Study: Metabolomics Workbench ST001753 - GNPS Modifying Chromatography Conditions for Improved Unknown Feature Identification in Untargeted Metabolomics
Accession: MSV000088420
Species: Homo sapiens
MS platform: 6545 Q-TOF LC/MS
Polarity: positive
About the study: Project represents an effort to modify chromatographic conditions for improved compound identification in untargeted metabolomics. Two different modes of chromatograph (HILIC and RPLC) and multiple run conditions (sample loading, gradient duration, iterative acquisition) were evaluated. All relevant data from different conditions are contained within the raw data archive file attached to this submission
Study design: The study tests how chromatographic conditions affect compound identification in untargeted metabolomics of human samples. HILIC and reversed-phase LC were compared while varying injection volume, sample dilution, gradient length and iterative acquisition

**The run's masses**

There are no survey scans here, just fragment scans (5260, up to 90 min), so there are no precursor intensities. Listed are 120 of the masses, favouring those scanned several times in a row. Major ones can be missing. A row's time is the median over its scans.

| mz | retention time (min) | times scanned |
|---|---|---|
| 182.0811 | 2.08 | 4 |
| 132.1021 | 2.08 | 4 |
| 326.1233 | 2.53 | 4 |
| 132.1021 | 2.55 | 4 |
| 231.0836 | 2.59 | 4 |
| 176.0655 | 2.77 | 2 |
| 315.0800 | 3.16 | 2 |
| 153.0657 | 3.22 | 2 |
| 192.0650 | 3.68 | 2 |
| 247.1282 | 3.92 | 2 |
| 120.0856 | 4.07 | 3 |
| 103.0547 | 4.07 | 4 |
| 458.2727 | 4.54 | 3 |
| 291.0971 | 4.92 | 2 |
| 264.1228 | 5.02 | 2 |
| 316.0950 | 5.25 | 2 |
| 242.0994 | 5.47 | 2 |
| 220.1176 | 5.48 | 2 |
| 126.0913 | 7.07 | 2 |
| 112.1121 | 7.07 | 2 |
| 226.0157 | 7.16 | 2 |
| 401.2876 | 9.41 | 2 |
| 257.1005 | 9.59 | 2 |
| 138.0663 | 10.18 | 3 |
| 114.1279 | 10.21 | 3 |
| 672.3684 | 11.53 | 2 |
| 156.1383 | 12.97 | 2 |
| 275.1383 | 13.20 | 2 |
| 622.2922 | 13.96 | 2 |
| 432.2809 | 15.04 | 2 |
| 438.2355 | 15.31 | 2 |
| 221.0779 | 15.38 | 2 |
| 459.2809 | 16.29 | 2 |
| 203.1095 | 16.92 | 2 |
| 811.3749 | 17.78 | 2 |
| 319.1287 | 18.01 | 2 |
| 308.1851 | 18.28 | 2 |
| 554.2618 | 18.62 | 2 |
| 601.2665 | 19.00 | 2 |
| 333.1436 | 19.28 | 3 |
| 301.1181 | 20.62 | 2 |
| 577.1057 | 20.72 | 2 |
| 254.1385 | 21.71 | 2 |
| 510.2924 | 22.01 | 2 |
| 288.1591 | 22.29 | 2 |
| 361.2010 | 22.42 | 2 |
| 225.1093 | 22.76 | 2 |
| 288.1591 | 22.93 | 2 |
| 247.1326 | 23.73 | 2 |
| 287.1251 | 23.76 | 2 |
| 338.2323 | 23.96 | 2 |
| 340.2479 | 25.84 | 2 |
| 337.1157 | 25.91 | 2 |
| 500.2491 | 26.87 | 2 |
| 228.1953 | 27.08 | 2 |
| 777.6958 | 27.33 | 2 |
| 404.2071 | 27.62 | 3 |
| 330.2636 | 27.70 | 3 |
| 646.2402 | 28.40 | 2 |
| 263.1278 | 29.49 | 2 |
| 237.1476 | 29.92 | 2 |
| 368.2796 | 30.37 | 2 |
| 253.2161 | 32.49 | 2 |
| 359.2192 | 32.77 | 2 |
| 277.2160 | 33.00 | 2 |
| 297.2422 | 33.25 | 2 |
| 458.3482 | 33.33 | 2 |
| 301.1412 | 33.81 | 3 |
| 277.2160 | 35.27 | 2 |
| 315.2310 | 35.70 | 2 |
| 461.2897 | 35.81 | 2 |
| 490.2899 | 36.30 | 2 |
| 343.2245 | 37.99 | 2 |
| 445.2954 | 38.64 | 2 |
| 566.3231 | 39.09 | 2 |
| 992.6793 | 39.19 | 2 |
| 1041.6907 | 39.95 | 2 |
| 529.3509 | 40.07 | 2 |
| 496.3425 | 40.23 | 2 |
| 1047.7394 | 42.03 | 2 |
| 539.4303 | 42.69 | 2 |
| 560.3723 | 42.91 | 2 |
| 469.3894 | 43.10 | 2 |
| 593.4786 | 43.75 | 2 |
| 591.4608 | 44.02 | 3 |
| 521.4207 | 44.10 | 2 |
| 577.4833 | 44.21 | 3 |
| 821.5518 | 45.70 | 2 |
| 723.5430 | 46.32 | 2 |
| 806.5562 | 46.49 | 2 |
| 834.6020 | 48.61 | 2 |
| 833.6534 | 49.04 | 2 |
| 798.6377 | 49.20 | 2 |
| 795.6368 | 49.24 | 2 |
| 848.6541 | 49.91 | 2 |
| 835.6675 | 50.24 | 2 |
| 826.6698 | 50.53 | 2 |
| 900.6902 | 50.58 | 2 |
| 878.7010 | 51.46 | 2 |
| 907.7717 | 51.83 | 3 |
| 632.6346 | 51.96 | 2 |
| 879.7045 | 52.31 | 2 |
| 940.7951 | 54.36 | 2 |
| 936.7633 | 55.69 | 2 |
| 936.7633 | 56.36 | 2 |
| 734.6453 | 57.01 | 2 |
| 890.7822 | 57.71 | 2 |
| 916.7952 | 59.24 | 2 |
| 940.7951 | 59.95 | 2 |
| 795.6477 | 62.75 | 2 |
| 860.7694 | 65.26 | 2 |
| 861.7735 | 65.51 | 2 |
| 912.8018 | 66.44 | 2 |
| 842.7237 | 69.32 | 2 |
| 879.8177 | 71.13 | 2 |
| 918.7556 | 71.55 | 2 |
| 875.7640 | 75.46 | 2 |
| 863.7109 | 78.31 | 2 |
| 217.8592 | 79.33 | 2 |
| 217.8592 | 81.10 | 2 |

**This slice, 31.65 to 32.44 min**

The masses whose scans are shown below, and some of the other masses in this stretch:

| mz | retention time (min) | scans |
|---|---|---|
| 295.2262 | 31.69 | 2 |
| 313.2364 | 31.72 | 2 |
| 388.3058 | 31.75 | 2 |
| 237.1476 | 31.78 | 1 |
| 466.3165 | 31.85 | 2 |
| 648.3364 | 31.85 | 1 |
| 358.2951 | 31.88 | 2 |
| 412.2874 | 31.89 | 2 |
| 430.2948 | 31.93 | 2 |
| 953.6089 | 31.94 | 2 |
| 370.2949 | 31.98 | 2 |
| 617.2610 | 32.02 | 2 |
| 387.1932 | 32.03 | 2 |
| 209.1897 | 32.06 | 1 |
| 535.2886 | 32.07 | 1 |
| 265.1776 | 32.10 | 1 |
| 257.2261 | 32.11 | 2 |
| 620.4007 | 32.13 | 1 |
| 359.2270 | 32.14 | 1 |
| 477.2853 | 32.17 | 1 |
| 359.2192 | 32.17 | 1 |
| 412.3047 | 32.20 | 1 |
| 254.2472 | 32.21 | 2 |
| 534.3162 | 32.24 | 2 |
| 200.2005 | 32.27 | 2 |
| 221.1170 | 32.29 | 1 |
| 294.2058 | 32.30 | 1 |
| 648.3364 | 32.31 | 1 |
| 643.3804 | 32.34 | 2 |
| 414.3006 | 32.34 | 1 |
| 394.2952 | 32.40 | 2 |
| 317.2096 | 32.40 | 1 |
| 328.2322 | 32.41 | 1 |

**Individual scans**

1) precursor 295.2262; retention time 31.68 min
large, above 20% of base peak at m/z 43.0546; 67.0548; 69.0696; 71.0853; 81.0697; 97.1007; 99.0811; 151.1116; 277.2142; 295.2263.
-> Tentatively the lipid FA 18:3;O (C18H30O3, [M+H]+).
Peaks: 43.0546: C3H7+ | 67.0548: C5H7+ | 69.0696: C5H9+ | 71.0853: C5H11+ | 81.0697: C6H9+ | 97.1007: C7H13+ | 99.0811: C6H11O+ | 151.1116: C10H15O+ | 277.2142: C18H29O2+ (loss of H2O) | 295.2263: C18H31O3+ precursor

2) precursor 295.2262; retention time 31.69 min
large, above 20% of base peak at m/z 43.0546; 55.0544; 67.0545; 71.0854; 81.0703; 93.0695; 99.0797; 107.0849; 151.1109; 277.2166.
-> Composition C18H31O3+; not identified further. Class: Fatty Acyls.
Peaks: 43.0546: C3H7+ | 55.0544: C4H7+ | 67.0545: C5H7+ | 71.0854: C5H11+ | 81.0703: C6H9+ | 93.0695: C7H9+ | 99.0797: C6H11O+ | 107.0849: C8H11+ | 151.1109: C10H15O+ | 277.2166: C18H29O2+ (loss of H2O)

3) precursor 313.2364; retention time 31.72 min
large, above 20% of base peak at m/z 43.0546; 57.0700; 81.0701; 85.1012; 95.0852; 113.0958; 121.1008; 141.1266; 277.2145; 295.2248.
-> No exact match. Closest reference: FA 18:1;O2 ([M+H-H2O]+ 297.2424), shifted by +15.9949 (+O). That gives C18H33O4+. Treat the relationship as a lead only.
Peaks: 57.0700: C4H9+ | 81.0701: C6H9+ | 85.1012: C6H13+ | 95.0852: C7H11+ | 113.0958: C7H13O+ | 121.1008: C9H13+ | 277.2145: C18H29O2+ (loss of 2 H2O) | 295.2248: C18H31O3+ (loss of H2O)

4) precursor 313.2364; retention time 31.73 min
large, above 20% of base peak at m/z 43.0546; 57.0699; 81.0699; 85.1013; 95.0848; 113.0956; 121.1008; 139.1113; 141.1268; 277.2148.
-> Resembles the [M+H-H2O]+ spectrum of FA 18:1;O2 (m/z 297.2424); the precursor differs by +O. Ion formula C18H33O4+. The link is tentative.
Peaks: 57.0699: C4H9+ | 81.0699: C6H9+ | 85.1013: C6H13+ | 95.0848: C7H11+ | 113.0956: C7H13O+ | 121.1008: C9H13+ | 139.1113: C9H15O+ | 277.2148: C18H29O2+ (loss of 2 H2O)

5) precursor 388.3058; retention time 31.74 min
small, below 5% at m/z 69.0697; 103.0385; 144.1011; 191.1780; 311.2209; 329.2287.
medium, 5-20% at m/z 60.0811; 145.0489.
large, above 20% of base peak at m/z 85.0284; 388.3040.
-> acylcarnitine; CAR 14:0;O; C21H41NO5; [M+H]+.
Peaks: 60.0811: C3H10N+ | 85.0284: C4H5O2+ | 145.0489: C6H9O4+ | 311.2209: C18H31O4+ | 388.3040: C21H42NO5+ precursor

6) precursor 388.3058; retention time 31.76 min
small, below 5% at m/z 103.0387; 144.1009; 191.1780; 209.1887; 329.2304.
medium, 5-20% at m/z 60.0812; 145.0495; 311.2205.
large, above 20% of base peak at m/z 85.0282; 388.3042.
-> [M+H]+ of CAR 14:0;O, C21H41NO5 (rule-based lipid annotation).
Peaks: 60.0812: C3H10N+ | 85.0282: C4H5O2+ | 145.0495: C6H9O4+ | 311.2205: C18H31O4+ | 388.3042: C21H42NO5+ precursor

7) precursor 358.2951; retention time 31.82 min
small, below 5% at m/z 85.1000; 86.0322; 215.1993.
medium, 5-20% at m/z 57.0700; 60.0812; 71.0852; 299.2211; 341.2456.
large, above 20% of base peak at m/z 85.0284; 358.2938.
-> Level 3: CAR 13:0 | C20H39NO4 | [M+H]+.
Peaks: 57.0700: C4H9+ | 60.0812: C3H10N+ | 71.0852: C5H11+ | 85.0284: C4H5O2+ | 299.2211: C17H31O4+ (loss of C3H9N) | 358.2938: C20H40NO4+ precursor

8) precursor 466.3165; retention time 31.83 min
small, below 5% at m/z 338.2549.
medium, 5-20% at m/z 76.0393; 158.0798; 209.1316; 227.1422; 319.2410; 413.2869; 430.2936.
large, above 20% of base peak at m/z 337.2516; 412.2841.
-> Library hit: glycocholic acid; C26H43NO6; [M+H]+; OC1CCC2(C)C(C1)CC(O)C1C2CC(O)C2(C)C(C(C)CCC(=O)NCC(=O)O)CCC12.
Peaks: 76.0393: C2H6NO2+ | 158.0798: C7H12NO3+ (*C(C)CCC(=O)NCC(=O)O) | 209.1316: C16H17+ | 227.1422: C16H19O+ | 319.2410: C24H31+ | 337.2516: C24H33O+ | 412.2841: C26H38NO3+ (loss of 3 H2O) | 430.2936: C26H40NO4+ (loss of 2 H2O)

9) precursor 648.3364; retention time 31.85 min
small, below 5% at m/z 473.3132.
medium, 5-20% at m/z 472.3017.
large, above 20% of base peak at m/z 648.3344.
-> Ion C32H51NNaO11+, likely [M+Na]+ of C32H51NO11; structure open. Class: Steroids and steroid derivatives.
Peaks: 472.3017: C26H43NNaO5+ | 648.3344: C32H51NNaO11+ precursor
Ranked candidates for C32H51NO11 [M+Na]+: Glycochenodeoxycholic acid 3-glucuronide, CC(CCC(=O)NCC(=O)O)C1CCC2C3C(O)CC4CC(OC5OC(C(=O)O)C(O)C(O)C5O)CCC4(C)C3CCC12C: 0.14 | CC(CCC(=O)NCC(=O)O)C1CCC2C3CCC4CC(OC5OC(C(=O)O)C(O)C(O)C5O)CCC4(C)C3CC(O)C12C (in silico): 0.10 | other: 0.76

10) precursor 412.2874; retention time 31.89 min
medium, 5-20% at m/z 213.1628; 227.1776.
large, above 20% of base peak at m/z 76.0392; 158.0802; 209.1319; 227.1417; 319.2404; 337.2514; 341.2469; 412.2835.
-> Ion C26H38NO3+, likely [M+H-2H2O]+ of C26H41NO5; structure open. Class: Steroids and steroid derivatives.
Peaks: 76.0392: C2H6NO2+ | 158.0802: C7H12NO3+ | 209.1319: C16H17+ | 213.1628: C16H21+ | 227.1417: C16H19O+ | 319.2404: C24H31+ (loss of C2H7NO3) | 337.2514: C24H33O+ (loss of C2H5NO2) | 341.2469: C23H33O2+ (loss of C3H5NO) | 412.2835: C26H38NO3+ precursor

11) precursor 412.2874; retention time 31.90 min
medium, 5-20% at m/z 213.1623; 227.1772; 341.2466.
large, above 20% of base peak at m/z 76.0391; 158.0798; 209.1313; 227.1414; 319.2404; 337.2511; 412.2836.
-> Ion C26H38NO3+, likely [M+H-2H2O]+ of C26H41NO5; structure open.
Peaks: 76.0391: C2H6NO2+ | 158.0798: C7H12NO3+ | 209.1313: C16H17+ | 213.1623: C16H21+ | 227.1414: C16H19O+ | 319.2404: C24H31+ (loss of C2H7NO3) | 337.2511: C24H33O+ (loss of C2H5NO2) | 341.2466: C23H33O2+ (loss of C3H5NO) | 412.2836: C26H38NO3+ precursor

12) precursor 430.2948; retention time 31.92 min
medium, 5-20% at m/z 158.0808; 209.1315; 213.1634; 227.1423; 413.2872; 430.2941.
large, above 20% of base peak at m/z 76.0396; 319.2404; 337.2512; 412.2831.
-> [M+H-2H2O]+, C26H43NO6, CC(CCC(=O)NCC(=O)O)C1CCC2C3C(O)CC4CC(O)CCC4(C)C3CC(O)C12C, glycocholic acid [level 2].
Peaks: 76.0396: C2H6NO2+ | 158.0808: C7H12NO3+ (*C(C)CCC(=O)NCC(=O)O) | 209.1315: C16H17+ | 213.1634: C16H21+ | 227.1423: C16H19O+ | 319.2404: C24H31+ | 337.2512: C24H33O+ (loss of C2H7NO3) | 412.2831: C26H38NO3+ (loss of H2O) | 430.2941: C26H40NO4+ precursor

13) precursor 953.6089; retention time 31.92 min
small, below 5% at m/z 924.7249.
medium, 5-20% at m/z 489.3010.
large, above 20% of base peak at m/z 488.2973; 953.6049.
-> Comes out with scan 12, and the two masses fit one molecule, C26H43NO6, as [M+H-2H2O]+ there and [2M+Na]+ here. [2M+Na]+ of C26H43NO6; best candidate, uncertain: glycocholic acid, CC(CCC(=O)NCC(=O)O)C1CCC2C3C(O)CC4CC(O)CCC4(C)C3CC(O)C12C. Class: Steroids and steroid derivatives. Another ion of the same compound would help confirm this.

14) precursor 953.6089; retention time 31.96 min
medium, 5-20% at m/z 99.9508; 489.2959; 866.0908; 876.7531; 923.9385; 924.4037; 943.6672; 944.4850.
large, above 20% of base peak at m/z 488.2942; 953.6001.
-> Elutes with scan 12, and the two masses fit one molecule, C26H43NO6, as [M+H-2H2O]+ there and [2M+Na]+ here. So this ion is probably C52H86N2NaO12+.

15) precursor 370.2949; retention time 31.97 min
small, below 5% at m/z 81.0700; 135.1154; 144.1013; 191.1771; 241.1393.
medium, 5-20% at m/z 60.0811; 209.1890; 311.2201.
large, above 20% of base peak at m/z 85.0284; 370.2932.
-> [M+H]+ of CAR 14:1, C21H39NO4 (rule-based lipid annotation).
Peaks: 60.0811: C3H10N+ | 85.0284: C4H5O2+ | 209.1890: C14H25O+ | 311.2201: C18H31O4+ (loss of C3H9N) | 370.2932: C21H40NO4+ precursor

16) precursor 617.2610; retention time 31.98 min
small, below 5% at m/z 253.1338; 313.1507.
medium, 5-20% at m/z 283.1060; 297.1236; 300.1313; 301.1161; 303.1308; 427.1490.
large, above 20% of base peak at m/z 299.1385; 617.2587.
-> Ion C33H37N4O8+, likely [M+H]+ of C33H36N4O8; structure open.
Peaks: 253.1338: C16H17N2O+ | 283.1060: C16H15N2O3+ | 297.1236: C17H17N2O3+ | 299.1385: C17H19N2O3+ | 301.1161: C16H17N2O4+ | 313.1507: C13H21N4O5+ | 427.1490: C22H23N2O7+ | 617.2587: C33H37N4O8+ precursor
Ranked candidates for C33H36N4O8 [M+H]+: C=CC1=C(C)C(=Cc2[nH]c(Cc3[nH]c(C=C4NC(=O)C(C)C4=CC(=O)O)c(C)c3CCC(=O)O)c(CCC(=O)O)c2C)NC1=O (in silico): 0.06 | CC(=O)c1c(O)[nH]c(C=C2N=C(CC3=NC(=Cc4[nH]c(O)c(C(C)=O)c4C)C(C)=C3CCC(=O)O)C(CCC(=O)O)=C2C)c1C: 0.05 | C=CC1=C(C)C(=O)NC1=Cc1[nH]c(Cc2[nH]c(C=C3NC(=O)C(CC(=O)O)=C3C)c(C)c2CCC(=O)O)c(CCC(=O)O)c1C (in silico): 0.03 | other: 0.86

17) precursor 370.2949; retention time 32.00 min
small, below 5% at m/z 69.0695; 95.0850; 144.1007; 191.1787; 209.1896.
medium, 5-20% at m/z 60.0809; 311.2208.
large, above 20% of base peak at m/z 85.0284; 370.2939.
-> Ion C21H40NO4+, likely [M]+ of C21H40NO4; structure open. Class: Fatty Acyls.
Peaks: 60.0809: C3H10N+ | 85.0284: C4H5O2+ | 191.1787: C14H23+ | 311.2208: C18H31O4+ (loss of C3H9N) | 370.2939: C21H40NO4+ precursor

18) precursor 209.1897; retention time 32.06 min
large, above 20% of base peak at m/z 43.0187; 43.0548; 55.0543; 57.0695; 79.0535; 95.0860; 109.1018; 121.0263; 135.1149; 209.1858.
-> Composition C14H25O+; not identified further.
Peaks: 43.0187: C2H3O+ | 43.0548: C3H7+ | 55.0543: C4H7+ | 57.0695: C4H9+ | 79.0535: C6H7+ | 95.0860: C7H11+ | 109.1018: C8H13+
Ranked candidates for C14H26O2 [M+H-H2O]+: 2,4,7,9-Tetramethyl-5-decyne-4,7-diol, CC(C)CC(C)(O)C#CC(C)(O)CC(C)C: 0.22 | other: 0.78

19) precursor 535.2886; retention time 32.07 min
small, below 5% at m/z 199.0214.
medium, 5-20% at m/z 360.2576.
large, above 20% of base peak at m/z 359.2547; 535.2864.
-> Ion C27H44NaO9+, likely [M+Na]+ of C27H44O9; structure open. Class: Steroids and steroid derivatives.
Peaks: 359.2547: C21H36NaO3+ | 535.2864: C27H44NaO9+ precursor
Ranked candidates for C27H44O9 [M+Na]+: Pregnanetriol 3a-O-b-glucuronide, CC(O)C1(O)CCC2C3CCC4CC(OC5OC(C(=O)O)C(O)C(O)C5O)CCC4(C)C3CCC21C: 0.09 | CC(O)C1CCC2C3CC(O)C4CC(OC5OC(C(=O)O)C(O)C(O)C5O)CCC4(C)C3CCC12C: 0.04 | other: 0.87

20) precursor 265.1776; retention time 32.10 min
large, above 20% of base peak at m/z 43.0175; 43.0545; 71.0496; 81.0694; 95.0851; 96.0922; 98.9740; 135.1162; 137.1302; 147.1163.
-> By mass alone: 147.1163 C11H15+, 135.1162 C10H15+, 95.0851 C7H11+, 81.0694 C6H9+, 71.0496 C4H7O+, 43.0545 C3H7+, 43.0175 C2H3O+.

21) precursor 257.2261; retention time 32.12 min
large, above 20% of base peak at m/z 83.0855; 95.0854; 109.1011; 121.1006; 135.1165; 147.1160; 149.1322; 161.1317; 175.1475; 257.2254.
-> Composition C19H29+; not identified further. Class: Steroids and steroid derivatives.
Peaks: 83.0855: C6H11+ | 95.0854: C7H11+ | 109.1011: C8H13+ | 121.1006: C9H13+ | 135.1165: C10H15+ | 147.1160: C11H15+ | 149.1322: C11H17+ | 161.1317: C12H17+ (loss of C7H12) | 175.1475: C13H19+ (loss of C6H10) | 257.2254: C19H29+ precursor
Ranked candidates: Androstane-3,17-diol, CC12CCC3C(CCC4CC(O)CCC43C)C1CCC2O as [M+H-2H2O]+: 0.17 | CC12CCCC1C1CC=C3CC(O)CCC3(C)C1CC2 as [M+H-H2O]+: 0.09 | CC12CCCC=C1CCC1C2CCC2(C)C(O)CCC12 as [M+H-H2O]+: 0.09 | other: 0.65

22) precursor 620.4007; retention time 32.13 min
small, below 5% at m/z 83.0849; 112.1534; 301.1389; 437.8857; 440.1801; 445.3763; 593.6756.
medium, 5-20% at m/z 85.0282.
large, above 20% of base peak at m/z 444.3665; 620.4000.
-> Mass differences fit C6H8O6 to 444.3665. By mass alone: 85.0282 C4H5O2+, 83.0849 C6H11+.

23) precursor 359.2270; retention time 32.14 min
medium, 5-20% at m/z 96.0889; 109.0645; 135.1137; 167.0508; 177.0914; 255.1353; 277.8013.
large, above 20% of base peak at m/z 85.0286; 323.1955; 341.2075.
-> By mass alone: 109.0645 C7H9O+, 85.0286 C4H5O2+.

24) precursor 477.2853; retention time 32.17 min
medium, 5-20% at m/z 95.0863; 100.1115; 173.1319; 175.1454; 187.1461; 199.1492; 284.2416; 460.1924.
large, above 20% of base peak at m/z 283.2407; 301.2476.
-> Ion C27H41O7+, likely [M+H]+ of C27H40O7; structure open.
Peaks: 95.0863: C7H11+ | 173.1319: C13H17+ | 283.2407: C21H31+

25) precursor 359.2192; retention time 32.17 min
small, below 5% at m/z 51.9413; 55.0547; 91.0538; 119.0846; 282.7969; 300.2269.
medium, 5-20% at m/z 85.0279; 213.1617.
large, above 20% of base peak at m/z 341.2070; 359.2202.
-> Composition C20H32NaO4+; not identified further.
Peaks: 55.0547: C4H7+ | 85.0279: C4H5O2+ | 91.0538: C7H7+ | 119.0846: C9H11+ | 341.2070: C20H30NaO3+ (loss of H2O) | 359.2202: C20H32NaO4+ precursor

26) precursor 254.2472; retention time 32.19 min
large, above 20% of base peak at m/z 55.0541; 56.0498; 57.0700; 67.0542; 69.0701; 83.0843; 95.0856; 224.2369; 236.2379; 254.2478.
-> Composition C16H32NO+; not identified further.
Peaks: 55.0541: C4H7+ | 56.0498: C3H6N+ | 57.0700: C4H9+ | 67.0542: C5H7+ | 69.0701: C5H9+ | 95.0856: C7H11+ | 224.2369: C15H30N+ (loss of CH2O) | 236.2379: C16H30N+ (loss of H2O) | 254.2478: C16H32NO+ precursor

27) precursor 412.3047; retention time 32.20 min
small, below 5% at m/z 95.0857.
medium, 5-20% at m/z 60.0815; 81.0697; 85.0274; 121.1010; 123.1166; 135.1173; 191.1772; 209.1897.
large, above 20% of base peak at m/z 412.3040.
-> By mass alone: 135.1173 C10H15+, 123.1166 C9H15+, 121.1010 C9H13+, 95.0857 C7H11+, 81.0697 C6H9+.

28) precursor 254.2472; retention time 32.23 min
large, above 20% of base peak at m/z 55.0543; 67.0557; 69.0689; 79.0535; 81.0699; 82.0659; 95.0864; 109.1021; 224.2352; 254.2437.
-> Mass differences fit CH2O to 224.2352. By mass alone: 81.0699 C6H9+, 55.0543 C4H7+.

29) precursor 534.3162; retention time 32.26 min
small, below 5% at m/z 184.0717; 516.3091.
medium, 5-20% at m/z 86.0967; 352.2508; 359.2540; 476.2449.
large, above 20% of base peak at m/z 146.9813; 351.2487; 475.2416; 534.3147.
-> Tentatively the lipid LPC 16:0;O (C24H50NO8P, [M+Na]+).
Peaks: 86.0967: C5H12N+ | 146.9813: C2H5NaO4P+ | 351.2487: C19H36NaO4+ | 475.2416: C21H41NaO8P+ (loss of C3H9N) | 534.3147: C24H50NNaO8P+ precursor

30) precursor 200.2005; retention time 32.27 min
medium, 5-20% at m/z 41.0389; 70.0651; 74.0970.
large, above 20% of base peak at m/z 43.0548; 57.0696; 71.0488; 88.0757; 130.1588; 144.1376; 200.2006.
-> Ion C12H26NO+, likely [M+H]+ of C12H25NO; structure open.
Peaks: 41.0389: C3H5+ | 43.0548: C3H7+ | 57.0696: C4H9+ | 70.0651: C4H8N+ | 71.0488: C4H7O+ | 74.0970: C4H12N+ | 88.0757: C4H10NO+ | 130.1588: C8H20N+ (loss of C4H6O) | 144.1376: C8H18NO+ (loss of C4H8) | 200.2006: C12H26NO+ precursor
Ranked candidates for C12H25NO [M+H]+: N,N-dibutylbutanamide, CCCCN(CCCC)C(=O)CCC: 0.47 | other: 0.53

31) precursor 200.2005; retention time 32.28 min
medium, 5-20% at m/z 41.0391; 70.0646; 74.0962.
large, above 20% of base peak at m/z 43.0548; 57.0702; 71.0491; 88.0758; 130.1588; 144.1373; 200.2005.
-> Ion C12H26NO+, likely [M+H]+ of C12H25NO; structure open.
Peaks: 41.0391: C3H5+ | 43.0548: C3H7+ | 57.0702: C4H9+ | 70.0646: C4H8N+ | 71.0491: C4H7O+ | 74.0962: C4H12N+ | 88.0758: C4H10NO+ | 130.1588: C8H20N+ (loss of C4H6O) | 144.1373: C8H18NO+ (loss of C4H8) | 200.2005: C12H26NO+ precursor
Ranked candidates for C12H25NO [M+H]+: N,N-dibutylbutanamide, CCCCN(CCCC)C(=O)CCC: 0.47 | other: 0.53

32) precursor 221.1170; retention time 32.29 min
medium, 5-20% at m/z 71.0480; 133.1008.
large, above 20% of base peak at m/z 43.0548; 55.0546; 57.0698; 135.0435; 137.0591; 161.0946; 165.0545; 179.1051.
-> Composition C13H17O3+; not identified further.
Peaks: 43.0548: C3H7+ | 55.0546: C4H7+ | 57.0698: C4H9+ | 133.1008: C10H13+ (loss of C3H4O3) | 135.0435: C8H7O2+ (loss of C5H10O) | 137.0591: C8H9O2+ (loss of C5H8O) | 165.0545: C9H9O3+ (loss of C4H8)

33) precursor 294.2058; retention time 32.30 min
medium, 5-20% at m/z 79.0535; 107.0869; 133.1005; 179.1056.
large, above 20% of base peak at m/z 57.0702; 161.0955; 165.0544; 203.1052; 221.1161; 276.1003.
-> Composition C17H28NO3+; not identified further.
Peaks: 57.0702: C4H9+ | 79.0535: C6H7+ | 133.1005: C10H13+ | 161.0955: C11H13O+ | 165.0544: C9H9O3+ | 179.1056: C11H15O2+ | 221.1161: C13H17O3+ (loss of C4H11N)

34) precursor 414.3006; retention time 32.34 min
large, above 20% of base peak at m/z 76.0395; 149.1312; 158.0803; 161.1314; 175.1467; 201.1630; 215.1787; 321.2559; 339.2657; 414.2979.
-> Composition C26H40NO3+; not identified further. Class: Steroids and steroid derivatives.
Peaks: 76.0395: C2H6NO2+ | 149.1312: C11H17+ | 158.0803: C7H12NO3+ | 161.1314: C12H17+ | 175.1467: C13H19+ | 201.1630: C15H21+ | 215.1787: C16H23+ | 321.2559: C24H33+ (loss of C2H7NO3) | 414.2979: C26H40NO3+ precursor

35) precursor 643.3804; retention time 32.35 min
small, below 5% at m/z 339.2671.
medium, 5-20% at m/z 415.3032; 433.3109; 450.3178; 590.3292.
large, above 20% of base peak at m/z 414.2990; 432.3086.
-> Tentatively Glycochenodeoxycholic acid 3-glucuronide, CC(CCC(=O)NCC(=O)O)C1CCC2C3C(O)CC4CC(OC5OC(C(=O)O)C(O)C(O)C5O)CCC4(C)C3CCC12C or a related isomer (C32H51NO11, [M+NH4]+). Class: Steroids and steroid derivatives.
Peaks: 414.2990: C26H40NO3+ | 432.3086: C26H42NO4+ | 590.3292: C32H48NO9+ (loss of 2 H2O + NH3)

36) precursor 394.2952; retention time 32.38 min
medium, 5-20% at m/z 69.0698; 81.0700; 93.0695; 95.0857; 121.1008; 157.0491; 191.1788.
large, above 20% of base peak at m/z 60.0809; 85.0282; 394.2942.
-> acylcarnitine; CAR 16:3; C23H39NO4; [M+H]+.
Peaks: 60.0809: C3H10N+ | 69.0698: C5H9+ | 81.0700: C6H9+ | 85.0282: C4H5O2+ | 93.0695: C7H9+ | 95.0857: C7H11+ | 121.1008: C9H13+ | 157.0491: C7H9O4+ | 191.1788: C14H23+ | 394.2942: C23H40NO4+ precursor

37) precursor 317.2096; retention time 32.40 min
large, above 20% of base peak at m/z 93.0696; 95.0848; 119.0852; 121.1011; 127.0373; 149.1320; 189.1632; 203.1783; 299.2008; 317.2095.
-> Tentative composition C20H29O3+.
Peaks: 93.0696: C7H9+ | 95.0848: C7H11+ | 119.0852: C9H11+ | 121.1011: C9H13+ | 149.1320: C11H17+ | 189.1632: C14H21+ | 203.1783: C15H23+ | 299.2008: C20H27O2+ (loss of H2O) | 317.2095: C20H29O3+ precursor

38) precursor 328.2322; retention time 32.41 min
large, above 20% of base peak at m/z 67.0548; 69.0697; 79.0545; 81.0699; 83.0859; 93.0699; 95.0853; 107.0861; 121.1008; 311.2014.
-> Composition C18H34NO2S+; not identified further.
Peaks: 67.0548: C5H7+ | 69.0697: C5H9+ | 79.0545: C6H7+ | 81.0699: C6H9+ | 83.0859: C6H11+ | 93.0699: C7H9+ | 95.0853: C7H11+ | 107.0861: C8H11+ | 121.1008: C9H13+

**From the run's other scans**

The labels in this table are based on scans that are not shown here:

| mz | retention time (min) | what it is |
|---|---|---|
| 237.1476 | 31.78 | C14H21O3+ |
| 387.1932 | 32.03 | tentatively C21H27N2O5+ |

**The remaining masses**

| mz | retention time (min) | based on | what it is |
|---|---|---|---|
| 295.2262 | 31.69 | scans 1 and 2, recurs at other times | tentatively FA 18:3;O, C18H30O3 [M+H]+ (perhaps background, or a peak's tail) |
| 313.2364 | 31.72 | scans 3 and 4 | C18H33O4+ |
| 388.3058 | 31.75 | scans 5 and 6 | CAR 14:0;O, C21H41NO5 [M+H]+ |
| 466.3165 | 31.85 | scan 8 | putatively glycocholic acid, C26H43NO6 [M+H]+ |
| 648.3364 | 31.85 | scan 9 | probably C32H51NO11 [M+Na]+ |
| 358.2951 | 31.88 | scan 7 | CAR 13:0, C20H39NO4 [M+H]+ |
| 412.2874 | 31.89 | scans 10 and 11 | probably C26H41NO5 [M+H-2H2O]+ |
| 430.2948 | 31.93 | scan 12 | putatively glycocholic acid, C26H43NO6 [M+H-2H2O]+ |
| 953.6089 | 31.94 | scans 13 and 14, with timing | probably [2M+Na]+ of the molecule that gives 430.2948 (putatively glycocholic acid) |
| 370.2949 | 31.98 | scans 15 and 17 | CAR 14:1, C21H39NO4 [M+H]+ |
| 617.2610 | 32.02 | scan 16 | probably C33H36N4O8 [M+H]+ |
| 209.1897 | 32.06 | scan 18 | C14H25O+ |
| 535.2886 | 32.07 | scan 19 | probably C27H44O9 [M+Na]+ |
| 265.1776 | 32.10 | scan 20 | unknown |
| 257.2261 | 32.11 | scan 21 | C19H29+ |
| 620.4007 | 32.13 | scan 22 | unknown |
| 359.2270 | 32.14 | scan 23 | unknown |
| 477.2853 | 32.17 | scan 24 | probably C27H40O7 [M+H]+ |
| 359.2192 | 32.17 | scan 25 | C20H32NaO4+ |
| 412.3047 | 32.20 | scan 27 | unknown |
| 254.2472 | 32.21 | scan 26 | C16H32NO+ |
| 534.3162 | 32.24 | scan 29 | tentatively LPC 16:0;O, C24H50NO8P [M+Na]+ |
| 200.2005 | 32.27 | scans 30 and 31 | probably C12H25NO [M+H]+ |
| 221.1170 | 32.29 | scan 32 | C13H17O3+ |
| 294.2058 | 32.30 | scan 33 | C17H28NO3+ |
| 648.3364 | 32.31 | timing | probably [M+Na]+ of the molecule that gives 643.3804 (tentatively Glycochenodeoxycholic acid 3-glucuronide or an isomer) |
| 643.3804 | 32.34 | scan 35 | tentatively Glycochenodeoxycholic acid 3-glucuronide or an isomer, C32H51NO11 [M+NH4]+ |
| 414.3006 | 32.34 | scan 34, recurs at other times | C26H40NO3+ (perhaps background, or a peak's tail) |
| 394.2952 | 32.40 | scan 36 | CAR 16:3, C23H39NO4 [M+H]+ |
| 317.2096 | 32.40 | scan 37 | tentatively C20H29O3+ |
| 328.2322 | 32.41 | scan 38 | C18H34NO2S+ |

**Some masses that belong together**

- At 31.93 min, 2 masses probably come from one molecule, putatively glycocholic acid (C26H43NO6): 430.2948 [M+H-2H2O]+ and 953.6089 [2M+Na]+.
- At 32.34 min, 2 masses probably come from one molecule, tentatively Glycochenodeoxycholic acid 3-glucuronide or an isomer (C32H51NO11): 643.3804 [M+NH4]+ and 648.3364 [M+Na]+.